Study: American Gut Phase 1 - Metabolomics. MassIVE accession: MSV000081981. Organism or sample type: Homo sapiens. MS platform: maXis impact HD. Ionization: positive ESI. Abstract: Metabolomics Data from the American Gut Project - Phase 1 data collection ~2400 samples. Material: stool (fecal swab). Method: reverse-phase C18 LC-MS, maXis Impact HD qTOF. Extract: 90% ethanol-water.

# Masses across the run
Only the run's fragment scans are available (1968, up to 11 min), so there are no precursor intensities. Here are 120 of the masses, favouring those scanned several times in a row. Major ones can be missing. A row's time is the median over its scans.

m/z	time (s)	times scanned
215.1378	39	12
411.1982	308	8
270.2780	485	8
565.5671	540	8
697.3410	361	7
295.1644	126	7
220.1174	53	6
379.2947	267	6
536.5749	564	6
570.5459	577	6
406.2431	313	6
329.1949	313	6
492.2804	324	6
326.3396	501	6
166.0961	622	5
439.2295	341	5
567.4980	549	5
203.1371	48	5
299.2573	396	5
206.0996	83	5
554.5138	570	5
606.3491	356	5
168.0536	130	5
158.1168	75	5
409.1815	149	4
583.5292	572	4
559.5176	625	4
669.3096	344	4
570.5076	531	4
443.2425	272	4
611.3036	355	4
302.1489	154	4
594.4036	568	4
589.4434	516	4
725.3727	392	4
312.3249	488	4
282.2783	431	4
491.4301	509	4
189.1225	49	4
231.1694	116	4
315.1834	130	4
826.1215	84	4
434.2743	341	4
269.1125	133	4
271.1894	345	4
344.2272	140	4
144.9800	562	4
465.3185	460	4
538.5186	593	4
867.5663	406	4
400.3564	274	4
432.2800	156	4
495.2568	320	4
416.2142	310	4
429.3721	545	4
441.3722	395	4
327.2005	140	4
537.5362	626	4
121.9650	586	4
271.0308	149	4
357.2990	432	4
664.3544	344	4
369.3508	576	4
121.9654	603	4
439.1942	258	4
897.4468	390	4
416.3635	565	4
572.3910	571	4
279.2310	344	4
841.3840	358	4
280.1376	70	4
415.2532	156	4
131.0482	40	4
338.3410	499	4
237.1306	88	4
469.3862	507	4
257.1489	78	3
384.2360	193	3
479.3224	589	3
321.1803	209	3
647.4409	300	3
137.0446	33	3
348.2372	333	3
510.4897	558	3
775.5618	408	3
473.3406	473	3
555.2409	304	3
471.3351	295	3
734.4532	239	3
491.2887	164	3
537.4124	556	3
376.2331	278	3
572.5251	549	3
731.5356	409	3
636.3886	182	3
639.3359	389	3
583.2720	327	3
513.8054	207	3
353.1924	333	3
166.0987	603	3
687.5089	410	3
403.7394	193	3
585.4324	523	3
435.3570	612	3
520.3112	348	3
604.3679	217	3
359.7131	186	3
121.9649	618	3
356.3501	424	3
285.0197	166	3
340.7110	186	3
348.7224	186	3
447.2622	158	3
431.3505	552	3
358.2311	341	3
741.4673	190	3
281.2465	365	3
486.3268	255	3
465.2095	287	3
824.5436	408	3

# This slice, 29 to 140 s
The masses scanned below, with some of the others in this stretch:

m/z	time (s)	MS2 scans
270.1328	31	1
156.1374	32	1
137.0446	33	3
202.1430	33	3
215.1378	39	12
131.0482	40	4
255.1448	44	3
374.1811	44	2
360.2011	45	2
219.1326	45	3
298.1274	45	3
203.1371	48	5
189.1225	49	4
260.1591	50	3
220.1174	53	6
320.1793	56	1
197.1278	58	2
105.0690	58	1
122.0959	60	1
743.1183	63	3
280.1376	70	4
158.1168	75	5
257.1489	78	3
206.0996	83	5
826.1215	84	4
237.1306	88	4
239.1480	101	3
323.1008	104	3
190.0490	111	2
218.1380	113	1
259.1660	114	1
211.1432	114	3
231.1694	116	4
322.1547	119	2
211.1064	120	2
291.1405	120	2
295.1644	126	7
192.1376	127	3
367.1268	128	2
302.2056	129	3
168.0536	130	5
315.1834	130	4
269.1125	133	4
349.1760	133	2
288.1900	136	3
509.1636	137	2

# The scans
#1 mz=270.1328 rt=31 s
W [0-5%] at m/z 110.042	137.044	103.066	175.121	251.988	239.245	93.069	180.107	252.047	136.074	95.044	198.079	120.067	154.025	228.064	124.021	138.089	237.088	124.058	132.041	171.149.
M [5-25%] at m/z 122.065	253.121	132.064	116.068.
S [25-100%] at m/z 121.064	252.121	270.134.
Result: Ion C13H20NO5+, likely [M+H]+ of C13H19NO5; structure open.
Annotated peaks:
  270.134 C13H20NO5+ precursor
  252.121 C13H18NO4+ (H2O lost)
  137.044 C4H9O5+
  132.064 C5H10NO3+
  121.064 C8H9O+
  93.069 C7H9+

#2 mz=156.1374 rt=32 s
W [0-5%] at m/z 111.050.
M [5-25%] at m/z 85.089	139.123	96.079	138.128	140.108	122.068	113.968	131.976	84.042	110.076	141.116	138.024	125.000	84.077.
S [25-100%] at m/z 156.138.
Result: Ion formula probably C9H18NO+.

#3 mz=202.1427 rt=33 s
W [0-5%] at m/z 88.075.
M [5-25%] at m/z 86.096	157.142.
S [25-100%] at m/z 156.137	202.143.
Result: Ion C10H20NO3+, likely [M+H]+ of C10H19NO3; structure open. Class: Carboxylic acids and derivatives.
Annotated peaks:
  202.143 C10H20NO3+ precursor
  156.137 C9H18NO+ (CH2O2 lost)
  88.075 C4H10NO+
  86.096 C5H12N+
Candidates for C10H19NO3 [M+H]+, with the chance of each:
  CC(=O)C(C)NC(CC(C)C)C(=O)O (in silico) 0.08
  CCC(C)C(NC(C)C(C)=O)C(=O)O (in silico) 0.07
  other 0.85

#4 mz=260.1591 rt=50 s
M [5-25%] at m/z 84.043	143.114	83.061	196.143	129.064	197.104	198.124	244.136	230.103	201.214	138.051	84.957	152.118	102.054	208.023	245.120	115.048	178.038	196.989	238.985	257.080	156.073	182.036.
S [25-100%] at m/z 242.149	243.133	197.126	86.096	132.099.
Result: Ion C11H22N3O4+, likely [M+H]+ of C11H21N3O4; structure open. Class: Carboxylic acids and derivatives.
Annotated peaks:
  243.133 C11H19N2O4+ (NH3 lost)
  242.149 C11H20N3O3+ (H2O lost)
  197.126 C10H17N2O2+ (CH5NO2 lost)
  197.104 C10H15NO3+•
  196.143 C10H18N3O+ (CH2O2 + H2O lost)
  152.118 C8H14N3+
  102.054 C4H8NO2+
  86.096 C5H12N+
  84.043 C4H6NO+
  83.061 C4H7N2+
Candidates for C11H21N3O4 [M+H]+, with the chance of each:
  Gln-Ile, CCC(C)C(NC(=O)C(N)CCC(N)=O)C(=O)O 0.10
  Gln-Leu, CC(C)CC(NC(=O)C(N)CCC(N)=O)C(=O)O 0.06
  other 0.84

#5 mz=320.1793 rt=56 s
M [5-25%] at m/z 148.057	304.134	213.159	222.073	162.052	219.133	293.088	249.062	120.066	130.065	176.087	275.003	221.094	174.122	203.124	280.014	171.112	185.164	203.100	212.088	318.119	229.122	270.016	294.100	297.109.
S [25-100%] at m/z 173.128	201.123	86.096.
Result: Small ions: 130.065 C9H8N+, 86.096 C5H12N+. Possible markers: 86.096 (leucine or isoleucine immonium).

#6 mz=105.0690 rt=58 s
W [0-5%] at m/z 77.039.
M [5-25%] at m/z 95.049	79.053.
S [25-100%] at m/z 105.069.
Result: Ion formula C8H9+; adduct and structure open.

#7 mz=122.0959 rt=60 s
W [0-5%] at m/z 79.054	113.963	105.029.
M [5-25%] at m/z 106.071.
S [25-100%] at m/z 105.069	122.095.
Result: Ion formula C8H12N+; adduct and structure open. Class: Benzene and substituted derivatives.
Annotated peaks:
  122.095 C8H12N+ precursor
  105.069 C8H9+ (NH3 lost)

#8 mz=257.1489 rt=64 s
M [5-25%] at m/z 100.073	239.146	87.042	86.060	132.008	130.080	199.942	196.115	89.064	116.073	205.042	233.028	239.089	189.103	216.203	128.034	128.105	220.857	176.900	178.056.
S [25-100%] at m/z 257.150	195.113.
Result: Small ions: 128.034 C5H6NO3+, 86.060 C4H8NO+.

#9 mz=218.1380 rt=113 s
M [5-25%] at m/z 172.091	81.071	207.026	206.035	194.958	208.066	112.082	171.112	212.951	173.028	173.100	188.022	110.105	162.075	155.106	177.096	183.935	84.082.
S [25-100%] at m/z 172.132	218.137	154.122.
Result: Ion formula C10H20NO4+; adduct and structure open. Class: Carboxylic acids and derivatives.
Annotated peaks:
  218.137 C10H20NO4+ precursor
  172.132 C9H18NO2+ (CH2O2 lost)
  162.075 C6H12NO4+ (C4H8 lost)
  155.106 C9H15O2+ (CH5NO2 lost)
  154.122 C9H16NO+ (CH2O2 + H2O lost)
  81.071 C6H9+

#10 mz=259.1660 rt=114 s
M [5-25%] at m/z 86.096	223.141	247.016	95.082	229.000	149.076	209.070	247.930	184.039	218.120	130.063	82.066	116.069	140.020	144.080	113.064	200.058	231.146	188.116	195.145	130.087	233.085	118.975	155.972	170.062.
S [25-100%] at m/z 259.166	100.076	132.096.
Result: Small ions: 86.096 C5H12N+, 82.066 C5H8N+. Possible markers: 86.096 (leucine or isoleucine immonium).

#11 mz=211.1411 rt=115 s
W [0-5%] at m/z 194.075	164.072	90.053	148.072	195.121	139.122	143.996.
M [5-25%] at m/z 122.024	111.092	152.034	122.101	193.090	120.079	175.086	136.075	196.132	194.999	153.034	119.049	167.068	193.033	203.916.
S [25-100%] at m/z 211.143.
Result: Mass differences fit C3H9NO2 to 120.079. Small ions: 139.122 C8H15N2+.

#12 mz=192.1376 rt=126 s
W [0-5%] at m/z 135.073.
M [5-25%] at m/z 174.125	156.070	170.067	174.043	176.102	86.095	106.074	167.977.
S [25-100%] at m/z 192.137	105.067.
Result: Ion C12H18NO+, likely [M+H]+ of C12H17NO; structure open.

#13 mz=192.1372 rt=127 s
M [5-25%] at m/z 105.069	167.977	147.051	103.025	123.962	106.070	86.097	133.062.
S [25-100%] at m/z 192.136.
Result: Ion C12H18NO+, likely [M+H]+ of C12H17NO; structure open.

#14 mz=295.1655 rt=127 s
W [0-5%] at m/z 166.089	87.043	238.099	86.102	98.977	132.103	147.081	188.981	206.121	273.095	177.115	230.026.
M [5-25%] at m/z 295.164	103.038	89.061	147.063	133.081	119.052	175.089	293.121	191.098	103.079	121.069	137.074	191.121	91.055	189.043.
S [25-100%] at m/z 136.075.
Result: [M+H]+ of C15H22N2O4; a weak lead is H-Tyr-Ile-OH, CCC(C)C(NC(=O)C(N)Cc1ccc(O)cc1)C(=O)O or something close to it. Class: Carboxylic acids and derivatives.
Annotated peaks:
  295.164 C15H23N2O4+ precursor
  147.063 C6H11O4+
  136.075 C8H10NO+
  103.038 C4H7O3+
  87.043 C4H7O2+

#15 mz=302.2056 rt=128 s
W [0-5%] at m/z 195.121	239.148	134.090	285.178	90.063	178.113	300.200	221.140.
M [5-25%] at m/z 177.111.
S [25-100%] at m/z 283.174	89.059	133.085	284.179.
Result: Probably not a sample metabolite as such: magnesium adduct ion, MgC16H31O2Na+.

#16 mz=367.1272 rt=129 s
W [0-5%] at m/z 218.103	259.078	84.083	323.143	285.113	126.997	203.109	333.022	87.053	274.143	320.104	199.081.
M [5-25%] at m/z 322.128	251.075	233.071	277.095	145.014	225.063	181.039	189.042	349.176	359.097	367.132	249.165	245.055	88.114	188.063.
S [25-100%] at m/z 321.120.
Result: Ion formula probably C20H19N2O5+.
Annotated peaks:
  322.128 C19H18N2O3+•
  321.120 C19H17N2O3+ (CH2O2 lost)
  277.095 C17H13N2O2+ (C3H6O3 lost)
  245.055 C12H9N2O4+
  233.071 C15H9N2O+

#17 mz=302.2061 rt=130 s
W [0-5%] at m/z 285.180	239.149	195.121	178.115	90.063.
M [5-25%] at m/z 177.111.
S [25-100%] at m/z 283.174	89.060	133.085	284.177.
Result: Probably not a sample metabolite as such: magnesium adduct ion, MgC16H31O2Na+.

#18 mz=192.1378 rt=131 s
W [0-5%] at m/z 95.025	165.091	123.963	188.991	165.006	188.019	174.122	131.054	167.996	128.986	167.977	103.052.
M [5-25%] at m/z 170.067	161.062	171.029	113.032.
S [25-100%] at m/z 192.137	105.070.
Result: Ion formula probably C12H18NO+.
Annotated peaks:
  192.137 C12H18NO+ precursor
  105.070 C8H9+ (C4H9NO lost)

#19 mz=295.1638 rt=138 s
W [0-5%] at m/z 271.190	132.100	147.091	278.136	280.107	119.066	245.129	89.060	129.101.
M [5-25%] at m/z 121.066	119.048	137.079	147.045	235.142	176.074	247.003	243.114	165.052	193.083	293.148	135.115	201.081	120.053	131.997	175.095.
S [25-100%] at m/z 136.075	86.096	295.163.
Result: [M+H]+ of C15H22N2O4; a weak lead is Ile-Tyr, CCC(C)C(N)C(=O)NC(Cc1ccc(O)cc1)C(=O)O or something close to it. Class: Carboxylic acids and derivatives.
Annotated peaks:
  295.163 C15H23N2O4+ precursor
  278.136 C15H20NO4+ (NH3 lost)
  235.142 C13H19N2O2+ (C2H4O2 lost)
  175.095 C8H15O4+
  147.091 C9H11N2+
  136.075 C8H10NO+
  135.115 C10H15+
  132.100 C6H14NO2+
  119.048 C8H7O+
  86.096 C5H12N+

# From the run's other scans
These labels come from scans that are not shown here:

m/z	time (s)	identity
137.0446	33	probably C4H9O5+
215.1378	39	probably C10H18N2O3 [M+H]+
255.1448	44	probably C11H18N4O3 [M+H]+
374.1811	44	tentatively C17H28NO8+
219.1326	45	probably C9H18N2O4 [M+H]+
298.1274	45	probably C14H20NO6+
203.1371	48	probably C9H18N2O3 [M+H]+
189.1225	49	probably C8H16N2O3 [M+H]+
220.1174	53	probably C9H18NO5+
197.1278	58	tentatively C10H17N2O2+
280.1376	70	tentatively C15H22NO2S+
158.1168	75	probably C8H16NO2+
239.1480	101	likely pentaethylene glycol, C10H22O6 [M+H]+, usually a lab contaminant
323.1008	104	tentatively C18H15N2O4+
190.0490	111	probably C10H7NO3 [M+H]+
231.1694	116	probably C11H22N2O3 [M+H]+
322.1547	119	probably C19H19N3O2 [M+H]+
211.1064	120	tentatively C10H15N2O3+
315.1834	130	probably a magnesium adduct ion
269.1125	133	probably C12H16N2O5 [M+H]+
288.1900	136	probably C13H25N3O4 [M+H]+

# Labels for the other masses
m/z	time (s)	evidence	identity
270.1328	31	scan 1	probably C13H19NO5 [M+H]+
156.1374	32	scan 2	tentatively C9H18NO+
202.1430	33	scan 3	probably C10H19NO3 [M+H]+
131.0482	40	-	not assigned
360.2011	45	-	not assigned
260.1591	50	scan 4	probably C11H21N3O4 [M+H]+
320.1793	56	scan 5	not assigned
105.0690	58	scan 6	probably C8H9+
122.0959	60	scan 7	C8H12N+
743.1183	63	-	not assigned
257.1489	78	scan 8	not assigned
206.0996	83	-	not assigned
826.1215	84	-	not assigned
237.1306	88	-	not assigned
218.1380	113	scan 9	C10H20NO4+
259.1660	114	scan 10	not assigned
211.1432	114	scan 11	not assigned
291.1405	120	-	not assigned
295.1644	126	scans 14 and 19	tentatively H-Tyr-Ile-OH or an isomer, C15H22N2O4 [M+H]+
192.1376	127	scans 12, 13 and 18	probably C12H17NO [M+H]+
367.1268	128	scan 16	tentatively C20H19N2O5+
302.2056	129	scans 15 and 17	probably a magnesium adduct ion
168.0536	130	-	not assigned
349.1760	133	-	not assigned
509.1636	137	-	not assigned